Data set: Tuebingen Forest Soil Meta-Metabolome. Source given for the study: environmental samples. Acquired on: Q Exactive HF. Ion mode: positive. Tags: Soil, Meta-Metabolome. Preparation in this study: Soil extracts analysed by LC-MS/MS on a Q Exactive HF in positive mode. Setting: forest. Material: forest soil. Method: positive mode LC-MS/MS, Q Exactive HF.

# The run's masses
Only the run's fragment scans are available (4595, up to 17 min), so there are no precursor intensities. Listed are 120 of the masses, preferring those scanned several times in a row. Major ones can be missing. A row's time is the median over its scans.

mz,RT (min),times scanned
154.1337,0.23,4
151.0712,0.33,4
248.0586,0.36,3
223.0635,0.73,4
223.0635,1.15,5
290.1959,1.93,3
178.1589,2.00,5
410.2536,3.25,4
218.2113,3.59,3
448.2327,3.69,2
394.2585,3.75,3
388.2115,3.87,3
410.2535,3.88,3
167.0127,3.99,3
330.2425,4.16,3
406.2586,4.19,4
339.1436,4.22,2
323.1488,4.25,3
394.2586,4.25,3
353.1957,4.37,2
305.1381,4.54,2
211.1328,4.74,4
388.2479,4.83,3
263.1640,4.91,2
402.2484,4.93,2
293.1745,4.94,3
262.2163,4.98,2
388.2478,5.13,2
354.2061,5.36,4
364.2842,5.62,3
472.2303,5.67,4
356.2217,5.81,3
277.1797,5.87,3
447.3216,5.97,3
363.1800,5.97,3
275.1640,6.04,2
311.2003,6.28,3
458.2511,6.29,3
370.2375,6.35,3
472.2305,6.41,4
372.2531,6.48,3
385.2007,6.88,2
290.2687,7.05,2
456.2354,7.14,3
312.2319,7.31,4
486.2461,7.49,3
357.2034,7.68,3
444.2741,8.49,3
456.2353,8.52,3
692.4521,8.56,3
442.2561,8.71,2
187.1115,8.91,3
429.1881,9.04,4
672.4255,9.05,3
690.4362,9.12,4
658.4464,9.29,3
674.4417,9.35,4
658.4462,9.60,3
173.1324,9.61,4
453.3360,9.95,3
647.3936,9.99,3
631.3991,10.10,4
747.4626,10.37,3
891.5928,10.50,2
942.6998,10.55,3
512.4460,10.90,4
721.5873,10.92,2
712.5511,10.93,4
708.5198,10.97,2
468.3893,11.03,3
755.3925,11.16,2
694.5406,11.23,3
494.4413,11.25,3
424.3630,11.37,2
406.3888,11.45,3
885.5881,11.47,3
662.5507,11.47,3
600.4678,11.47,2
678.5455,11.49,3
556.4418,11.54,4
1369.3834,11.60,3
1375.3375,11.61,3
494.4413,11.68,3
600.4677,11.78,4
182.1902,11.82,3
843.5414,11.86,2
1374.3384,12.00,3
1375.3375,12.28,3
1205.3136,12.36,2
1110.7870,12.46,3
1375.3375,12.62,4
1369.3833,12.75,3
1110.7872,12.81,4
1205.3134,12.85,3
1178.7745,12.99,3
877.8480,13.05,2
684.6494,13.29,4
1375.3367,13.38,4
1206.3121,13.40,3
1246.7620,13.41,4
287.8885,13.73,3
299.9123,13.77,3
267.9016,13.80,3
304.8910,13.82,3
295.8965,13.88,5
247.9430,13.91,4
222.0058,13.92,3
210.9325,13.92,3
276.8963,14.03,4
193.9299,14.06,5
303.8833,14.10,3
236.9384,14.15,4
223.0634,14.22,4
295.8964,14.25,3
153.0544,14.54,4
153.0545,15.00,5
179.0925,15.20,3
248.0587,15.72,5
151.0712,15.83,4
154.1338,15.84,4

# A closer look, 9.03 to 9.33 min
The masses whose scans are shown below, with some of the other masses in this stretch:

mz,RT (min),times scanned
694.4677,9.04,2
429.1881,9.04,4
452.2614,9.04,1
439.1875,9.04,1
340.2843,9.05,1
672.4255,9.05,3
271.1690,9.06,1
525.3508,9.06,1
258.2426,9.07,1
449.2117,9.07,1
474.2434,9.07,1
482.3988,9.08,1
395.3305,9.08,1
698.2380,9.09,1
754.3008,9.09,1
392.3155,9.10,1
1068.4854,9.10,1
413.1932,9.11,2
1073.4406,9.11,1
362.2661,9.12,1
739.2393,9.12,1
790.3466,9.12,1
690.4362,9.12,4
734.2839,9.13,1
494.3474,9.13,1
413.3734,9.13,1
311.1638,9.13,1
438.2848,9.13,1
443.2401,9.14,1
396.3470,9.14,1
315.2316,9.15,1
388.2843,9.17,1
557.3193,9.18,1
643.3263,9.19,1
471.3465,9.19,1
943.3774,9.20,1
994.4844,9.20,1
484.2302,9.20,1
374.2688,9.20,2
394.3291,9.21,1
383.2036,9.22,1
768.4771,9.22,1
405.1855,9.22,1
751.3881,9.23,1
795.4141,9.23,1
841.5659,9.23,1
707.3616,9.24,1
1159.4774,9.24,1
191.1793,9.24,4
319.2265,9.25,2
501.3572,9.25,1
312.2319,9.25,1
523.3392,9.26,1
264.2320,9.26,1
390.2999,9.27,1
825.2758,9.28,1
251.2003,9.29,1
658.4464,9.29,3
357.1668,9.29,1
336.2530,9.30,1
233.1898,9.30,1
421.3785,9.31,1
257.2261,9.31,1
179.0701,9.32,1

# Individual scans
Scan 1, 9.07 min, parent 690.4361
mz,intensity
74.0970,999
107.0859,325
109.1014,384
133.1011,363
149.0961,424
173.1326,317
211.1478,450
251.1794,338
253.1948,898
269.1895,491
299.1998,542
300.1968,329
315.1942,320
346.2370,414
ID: Low-mass fragments fit 149.0961 C10H13O+, 109.1014 C8H13+, 107.0859 C8H11+. No confident formula. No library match.

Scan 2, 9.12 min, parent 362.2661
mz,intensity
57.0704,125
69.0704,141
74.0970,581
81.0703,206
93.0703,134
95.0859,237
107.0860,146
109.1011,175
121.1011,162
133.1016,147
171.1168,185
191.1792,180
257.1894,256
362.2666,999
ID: Likely formula C20H37NO3 ([M+Na]+, ion C20H37NNaO3+). Another ion of the same compound would help confirm this. (p = 0.78)

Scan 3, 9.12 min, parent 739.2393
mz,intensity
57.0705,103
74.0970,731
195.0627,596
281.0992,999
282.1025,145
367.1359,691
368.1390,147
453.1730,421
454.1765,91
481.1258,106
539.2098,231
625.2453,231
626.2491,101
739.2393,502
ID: No confident formula. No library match.

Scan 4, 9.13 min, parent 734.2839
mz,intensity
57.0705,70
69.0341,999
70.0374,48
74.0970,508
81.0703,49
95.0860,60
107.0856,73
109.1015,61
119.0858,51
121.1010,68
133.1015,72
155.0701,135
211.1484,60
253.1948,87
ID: Low-mass fragments fit 155.0701 C8H11O3+, 119.0858 C9H11+, 109.1015 C8H13+, 107.0856 C8H11+, 95.0860 C7H11+. No confident formula. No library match.

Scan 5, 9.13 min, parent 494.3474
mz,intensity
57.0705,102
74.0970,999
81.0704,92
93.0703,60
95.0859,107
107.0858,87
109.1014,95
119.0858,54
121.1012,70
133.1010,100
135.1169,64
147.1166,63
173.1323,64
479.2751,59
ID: Fragment formulas: 109.1014 C8H13+, 107.0858 C8H11+, 95.0859 C7H11+, 93.0703 C7H9+, 81.0704 C6H9+, 57.0705 C4H9+. Ion formula C28H48NO6+; adduct and structure open. (p = 0.98)

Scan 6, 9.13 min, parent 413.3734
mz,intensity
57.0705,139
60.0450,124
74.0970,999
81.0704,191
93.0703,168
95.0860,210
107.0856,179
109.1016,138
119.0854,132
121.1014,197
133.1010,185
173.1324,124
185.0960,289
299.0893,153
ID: Ion formula C24H49N2O3+; adduct and structure open. Another ion of the same compound would help confirm this. (p = 0.93)

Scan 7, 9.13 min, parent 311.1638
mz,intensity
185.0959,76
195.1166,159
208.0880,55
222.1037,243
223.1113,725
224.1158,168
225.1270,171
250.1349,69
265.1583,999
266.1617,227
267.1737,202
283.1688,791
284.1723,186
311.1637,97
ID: Ion formula C20H23O3+; adduct and structure open. (p = 0.97)

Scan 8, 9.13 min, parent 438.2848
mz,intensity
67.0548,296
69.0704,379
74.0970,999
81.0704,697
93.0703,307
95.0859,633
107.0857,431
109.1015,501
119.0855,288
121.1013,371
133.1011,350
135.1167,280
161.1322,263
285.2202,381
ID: Peaks explained: 109.1015 C8H13+, 107.0857 C8H11+, 95.0859 C7H11+, 81.0704 C6H9+. Ion formula C24H40NO6+; adduct and structure open. (p = 0.99)

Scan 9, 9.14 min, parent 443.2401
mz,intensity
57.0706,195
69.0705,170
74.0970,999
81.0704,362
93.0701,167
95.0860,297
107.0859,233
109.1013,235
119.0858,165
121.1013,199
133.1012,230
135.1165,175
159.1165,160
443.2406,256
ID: Likely formula C24H36O6 ([M+Na]+, ion C24H36NaO6+). Another ion of the same compound would help confirm this. (p = 0.85)

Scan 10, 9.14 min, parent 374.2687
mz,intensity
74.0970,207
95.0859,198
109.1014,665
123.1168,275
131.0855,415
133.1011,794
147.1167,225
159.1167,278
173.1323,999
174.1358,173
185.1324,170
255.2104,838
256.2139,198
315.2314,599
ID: Assigned ions: 315.2314 C21H31O2+, 255.2104 C19H27+, 123.1168 C9H15+, 109.1014 C8H13+, 95.0859 C7H11+, 74.0970 C4H12N+. Likely formula C23H35NO3 ([M+H]+, ion C23H36NO3+). (p = 0.93) Likely class: Prenol lipids.

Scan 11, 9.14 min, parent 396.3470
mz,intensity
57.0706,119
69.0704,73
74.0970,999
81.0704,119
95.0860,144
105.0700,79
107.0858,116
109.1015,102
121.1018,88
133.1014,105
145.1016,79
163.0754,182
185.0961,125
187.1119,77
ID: Ion formula C24H46NO3+; adduct and structure open. (p = 1.00)

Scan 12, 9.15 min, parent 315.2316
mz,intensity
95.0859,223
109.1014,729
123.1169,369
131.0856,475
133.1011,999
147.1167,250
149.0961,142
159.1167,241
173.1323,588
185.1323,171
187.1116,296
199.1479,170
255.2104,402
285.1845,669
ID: Ion formula C21H31O2+; adduct and structure open. (p = 1.00) Likely class: Prenol lipids.

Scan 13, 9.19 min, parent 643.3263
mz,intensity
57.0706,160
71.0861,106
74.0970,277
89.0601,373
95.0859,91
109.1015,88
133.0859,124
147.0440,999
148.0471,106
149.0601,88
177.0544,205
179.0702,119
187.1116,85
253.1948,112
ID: Low-mass fragments fit 109.1015 C8H13+, 95.0859 C7H11+, 89.0601 C4H9O2+. Commonly read as 89.0601 (polyethylene glycol unit), though other structures fit. No confident formula. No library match.

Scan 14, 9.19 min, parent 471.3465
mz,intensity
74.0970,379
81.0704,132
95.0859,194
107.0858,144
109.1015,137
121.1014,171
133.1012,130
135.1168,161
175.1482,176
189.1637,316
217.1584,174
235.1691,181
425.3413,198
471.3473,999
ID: Losses from the precursor: CH2O2 to 425.3413. Fragment formulas: 425.3413 C29H45O2+, 235.1691 C15H23O2+, 217.1584 C15H21O+, 189.1637 C14H21+, 175.1482 C13H19+, 95.0859 C7H11+. [M+H]+ of C30H46O4, probably enoxolone, CC1(C(=O)O)CCC2(C)CCC3(C)C(=CC(=O)C4C5(C)CCC(O)C(C)(C)C5CCC43C)C2C1. (p = 0.85). Likely class: Prenol lipids.
Possible structures for C30H46O4 [M+H]+ (probability): enoxolone, CC1(C(=O)O)CCC2(C)CCC3(C)C(=CC(=O)C4C5(C)CCC(O)C(C)(C)C5CCC43C)C2C1 85% | not listed 15%

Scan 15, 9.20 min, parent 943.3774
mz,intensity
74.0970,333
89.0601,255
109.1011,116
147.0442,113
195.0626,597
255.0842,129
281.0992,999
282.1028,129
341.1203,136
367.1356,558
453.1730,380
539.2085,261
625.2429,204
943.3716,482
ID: Likely formula C42H64O22 ([M+Na]+, ion C42H64NaO22+). (p = 0.71).
Possible structures for C42H64O22 [M+Na]+ (probability): CC(=O)OC(C)CC(=O)OC(C)CC(=O)OC(C)CC(=O)OC(C)CC(=O)OC(C)CC(=O)OC(C)CC(=O)OC(C)CC(=O)OC(C)CC(=O)OC(C)CC(=O)OC(C)CC(=O)O (in silico) 18% | not listed 82%

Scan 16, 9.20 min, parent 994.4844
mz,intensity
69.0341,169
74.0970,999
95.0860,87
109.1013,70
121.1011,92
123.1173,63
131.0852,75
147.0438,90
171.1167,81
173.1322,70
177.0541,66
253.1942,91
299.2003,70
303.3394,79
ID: Low-mass fragments fit 123.1173 C9H15+, 109.1013 C8H13+, 95.0860 C7H11+. No confident formula. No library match.

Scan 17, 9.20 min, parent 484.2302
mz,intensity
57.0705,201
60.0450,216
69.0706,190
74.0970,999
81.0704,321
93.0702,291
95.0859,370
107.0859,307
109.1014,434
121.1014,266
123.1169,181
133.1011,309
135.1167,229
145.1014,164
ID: Low-mass fragments fit 109.1014 C8H13+, 107.0859 C8H11+, 95.0859 C7H11+, 93.0702 C7H9+, 81.0704 C6H9+. No confident formula. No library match.

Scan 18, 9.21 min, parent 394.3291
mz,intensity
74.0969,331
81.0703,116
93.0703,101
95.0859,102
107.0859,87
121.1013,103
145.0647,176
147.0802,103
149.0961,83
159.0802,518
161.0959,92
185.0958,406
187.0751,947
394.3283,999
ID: Ion formula C22H45NNaO3+; adduct and structure open. Another ion of the same compound would help confirm this.

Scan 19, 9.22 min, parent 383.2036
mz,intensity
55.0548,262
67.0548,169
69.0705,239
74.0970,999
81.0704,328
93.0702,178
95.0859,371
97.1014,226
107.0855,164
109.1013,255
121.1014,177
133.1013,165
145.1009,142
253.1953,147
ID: Low-mass fragments fit 109.1013 C8H13+, 107.0855 C8H11+, 97.1014 C7H13+, 95.0859 C7H11+, 93.0702 C7H9+. No confident formula. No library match.

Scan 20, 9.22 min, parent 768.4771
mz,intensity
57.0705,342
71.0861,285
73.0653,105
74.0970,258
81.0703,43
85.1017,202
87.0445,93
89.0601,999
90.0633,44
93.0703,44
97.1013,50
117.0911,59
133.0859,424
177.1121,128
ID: Low-mass fragments fit 117.0911 C6H13O2+, 97.1013 C7H13+, 89.0601 C4H9O2+, 87.0445 C4H7O2+, 85.1017 C6H13+. Commonly read as 89.0601 (polyethylene glycol unit), though other structures fit. No confident formula. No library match.

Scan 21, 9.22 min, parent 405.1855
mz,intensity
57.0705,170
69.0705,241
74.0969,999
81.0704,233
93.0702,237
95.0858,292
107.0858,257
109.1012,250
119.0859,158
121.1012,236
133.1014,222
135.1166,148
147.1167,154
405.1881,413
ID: Low-mass fragments fit 109.1012 C8H13+, 107.0858 C8H11+, 95.0858 C7H11+, 93.0702 C7H9+, 74.0969 C4H12N+. No confident formula. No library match.

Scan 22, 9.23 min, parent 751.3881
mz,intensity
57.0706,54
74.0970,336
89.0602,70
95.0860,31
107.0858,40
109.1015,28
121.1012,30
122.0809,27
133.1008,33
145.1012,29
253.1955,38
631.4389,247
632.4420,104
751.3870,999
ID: Low-mass fragments fit 122.0809 C4H12NO3+, 109.1015 C8H13+, 107.0858 C8H11+, 95.0860 C7H11+. No confident formula. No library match.

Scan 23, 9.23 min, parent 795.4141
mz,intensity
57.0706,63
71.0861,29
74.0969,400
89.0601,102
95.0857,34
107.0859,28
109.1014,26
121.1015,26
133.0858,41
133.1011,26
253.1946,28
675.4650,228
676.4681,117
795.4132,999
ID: Low-mass fragments fit 109.1014 C8H13+, 107.0859 C8H11+, 95.0857 C7H11+, 89.0601 C4H9O2+, 74.0969 C4H12N+. Commonly read as 89.0601 (polyethylene glycol unit), though other structures fit. No confident formula. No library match.

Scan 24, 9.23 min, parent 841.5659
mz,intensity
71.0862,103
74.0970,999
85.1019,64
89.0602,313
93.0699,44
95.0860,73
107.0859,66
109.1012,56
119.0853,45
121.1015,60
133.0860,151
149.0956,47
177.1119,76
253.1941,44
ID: Low-mass fragments fit 109.1012 C8H13+, 107.0859 C8H11+, 95.0860 C7H11+, 89.0602 C4H9O2+. Commonly read as 89.0602 (polyethylene glycol unit), though other structures fit. No confident formula. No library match.

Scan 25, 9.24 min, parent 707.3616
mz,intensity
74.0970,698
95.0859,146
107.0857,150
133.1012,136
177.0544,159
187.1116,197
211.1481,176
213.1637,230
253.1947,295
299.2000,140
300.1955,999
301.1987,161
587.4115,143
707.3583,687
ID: Low-mass fragments fit 107.0857 C8H11+, 95.0859 C7H11+. No confident formula. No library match.

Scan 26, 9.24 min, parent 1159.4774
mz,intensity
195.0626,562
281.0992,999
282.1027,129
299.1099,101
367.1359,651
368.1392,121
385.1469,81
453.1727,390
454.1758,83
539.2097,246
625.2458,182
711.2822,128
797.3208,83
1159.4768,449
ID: Likely formula C52H80O27 ([M+Na]+, ion C52H80NaO27+). (p = 0.84).
Possible structures for C52H80O27 [M+Na]+ (probability): CC(O)CC(=O)OC(C)CC(=O)OC(C)CC(=O)OC(C)CC(=O)OC(C)CC(=O)OC(C)CC(=O)OC(C)CC(=O)OC(C)CC(=O)OC(C)CC(=O)OC(C)CC(=O)OC(C)CC(=O)OC(C)CC(=O)OC(C)CC(=O)O (in silico) 18% | not listed 82%

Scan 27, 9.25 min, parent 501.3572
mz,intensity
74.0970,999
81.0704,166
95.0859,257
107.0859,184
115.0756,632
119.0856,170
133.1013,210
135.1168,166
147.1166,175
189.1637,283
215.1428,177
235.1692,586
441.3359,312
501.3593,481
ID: Losses from the precursor: C2H4O2 to 441.3359. Fragments: 441.3359 C29H45O3+, 235.1692 C15H23O2+, 189.1637 C14H21+, 115.0756 C6H11O2+, 107.0859 C8H11+, 95.0859 C7H11+. Best ion formula, uncertain: C31H49O5+. (p = 0.70)

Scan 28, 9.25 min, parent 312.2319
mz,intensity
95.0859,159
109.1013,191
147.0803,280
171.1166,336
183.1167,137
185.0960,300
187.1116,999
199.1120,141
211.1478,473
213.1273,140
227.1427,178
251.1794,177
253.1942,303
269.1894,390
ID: Ion formula C21H30NO+; adduct and structure open. A better scan would help confirm this. (p = 0.92)

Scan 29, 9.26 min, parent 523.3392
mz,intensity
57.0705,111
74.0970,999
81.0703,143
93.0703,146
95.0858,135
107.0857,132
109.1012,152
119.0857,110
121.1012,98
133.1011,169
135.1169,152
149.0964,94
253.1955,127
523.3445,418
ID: Ion formula C31H48NaO5+; adduct and structure open. Another ion of the same compound would help confirm this. (p = 0.96)

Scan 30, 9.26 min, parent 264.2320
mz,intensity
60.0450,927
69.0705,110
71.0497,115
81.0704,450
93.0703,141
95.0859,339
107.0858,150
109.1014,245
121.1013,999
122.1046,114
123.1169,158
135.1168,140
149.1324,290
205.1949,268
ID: Ion formula C17H30NO+; adduct and structure open. (p = 1.00). Likely class: Prenol lipids.
Possible structures for C17H29NO [M+H]+ (probability): CC(=O)NC1(C)CCC(C(C)=CC=CC(C)C)CC1 16% | CC(=O)NC(C)(CCC=C(C)C)C1CC=C(C)CC1 (in silico) 6% | CC(=O)NC12CCCC(C)(CCC3C1CC3(C)C)C2 4% | not listed 74%

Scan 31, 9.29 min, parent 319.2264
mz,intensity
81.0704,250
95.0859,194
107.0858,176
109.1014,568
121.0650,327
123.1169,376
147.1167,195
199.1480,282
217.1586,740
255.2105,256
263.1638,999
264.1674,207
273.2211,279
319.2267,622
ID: Fragments: 263.1638 C16H23O3+, 217.1586 C15H21O+, 109.1014 C8H13+. Ion formula C20H31O3+; adduct and structure open. (p = 1.00) Likely class: Prenol lipids.

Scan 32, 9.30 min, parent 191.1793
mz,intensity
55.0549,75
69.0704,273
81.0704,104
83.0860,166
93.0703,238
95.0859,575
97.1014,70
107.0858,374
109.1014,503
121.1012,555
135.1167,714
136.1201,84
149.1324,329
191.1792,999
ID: Ion formula C14H23+; adduct and structure open. (p = 1.00)

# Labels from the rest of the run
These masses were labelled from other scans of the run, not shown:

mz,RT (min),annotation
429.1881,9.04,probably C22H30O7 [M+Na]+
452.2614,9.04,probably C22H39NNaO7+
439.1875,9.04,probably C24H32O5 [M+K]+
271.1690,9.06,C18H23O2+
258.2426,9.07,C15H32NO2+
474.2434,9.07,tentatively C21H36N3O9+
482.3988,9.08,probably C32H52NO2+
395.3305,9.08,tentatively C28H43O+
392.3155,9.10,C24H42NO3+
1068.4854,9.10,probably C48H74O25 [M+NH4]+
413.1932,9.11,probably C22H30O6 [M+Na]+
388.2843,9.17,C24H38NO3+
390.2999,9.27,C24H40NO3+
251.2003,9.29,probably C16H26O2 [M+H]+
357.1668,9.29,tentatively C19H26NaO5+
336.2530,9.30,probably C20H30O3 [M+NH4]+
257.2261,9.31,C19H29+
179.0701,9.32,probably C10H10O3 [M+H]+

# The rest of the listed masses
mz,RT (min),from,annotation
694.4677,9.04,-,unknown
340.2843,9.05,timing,probably [M+H]+ of the molecule that gives 362.2661 (C20H37NO3)
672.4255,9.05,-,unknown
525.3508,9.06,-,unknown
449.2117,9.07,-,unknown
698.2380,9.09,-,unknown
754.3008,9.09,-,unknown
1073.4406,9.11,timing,probably [M+Na]+ of the molecule that gives 1068.4854 (C48H74O25)
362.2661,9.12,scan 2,probably C20H37NO3 [M+Na]+
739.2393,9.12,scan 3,unknown
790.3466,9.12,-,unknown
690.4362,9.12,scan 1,unknown
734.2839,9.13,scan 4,unknown
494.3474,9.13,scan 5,C28H48NO6+
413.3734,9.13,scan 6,probably C24H49N2O3+
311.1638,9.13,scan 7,C20H23O3+
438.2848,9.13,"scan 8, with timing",probably [M+NH4]+ of the molecule that gives 443.2401 (C24H36O6)
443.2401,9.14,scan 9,probably C24H36O6 [M+Na]+
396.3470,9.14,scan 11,C24H46NO3+
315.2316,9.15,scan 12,C21H31O2+
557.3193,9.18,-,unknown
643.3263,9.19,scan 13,unknown
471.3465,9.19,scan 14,"likely enoxolone, C30H46O4 [M+H]+"
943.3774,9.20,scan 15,probably C42H64O22 [M+Na]+
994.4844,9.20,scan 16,unknown
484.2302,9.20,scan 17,unknown
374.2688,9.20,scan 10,probably C23H35NO3 [M+H]+
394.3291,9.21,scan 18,probably C22H45NNaO3+
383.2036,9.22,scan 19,unknown
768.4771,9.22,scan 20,unknown
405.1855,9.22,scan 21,unknown
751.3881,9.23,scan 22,unknown
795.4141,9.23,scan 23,unknown
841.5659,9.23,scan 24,unknown
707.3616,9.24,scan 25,unknown
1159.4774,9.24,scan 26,probably C52H80O27 [M+Na]+
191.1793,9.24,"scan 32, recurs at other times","C14H23+ (perhaps background, or a peak's tail)"
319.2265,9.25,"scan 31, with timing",probably [M+H]+ of the molecule that gives 336.2530 (C20H30O3)
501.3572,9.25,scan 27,tentatively C31H49O5+
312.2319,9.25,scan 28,probably C21H30NO+
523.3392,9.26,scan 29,probably C31H48NaO5+
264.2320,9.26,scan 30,C17H30NO+
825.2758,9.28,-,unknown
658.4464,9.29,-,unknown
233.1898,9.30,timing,probably [M+H-H2O]+ of the molecule that gives 251.2003 (C16H26O2)
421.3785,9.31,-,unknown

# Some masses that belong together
- At 9.10 min, 2 masses probably come from one molecule, C48H74O25: 1068.4854 [M+NH4]+ and 1073.4406 [M+Na]+.
- At 9.12 min, 2 masses probably come from one molecule, C20H37NO3: 362.2661 [M+Na]+ and 340.2843 [M+H]+.
- At 9.14 min, 2 masses probably come from one molecule, C24H36O6: 443.2401 [M+Na]+ and 438.2848 [M+NH4]+.
- At 9.29 min, 2 masses probably come from one molecule, C16H26O2: 251.2003 [M+H]+ and 233.1898 [M+H-H2O]+.
- At 9.30 min, 2 masses probably come from one molecule, C20H30O3: 336.2530 [M+NH4]+ and 319.2265 [M+H]+.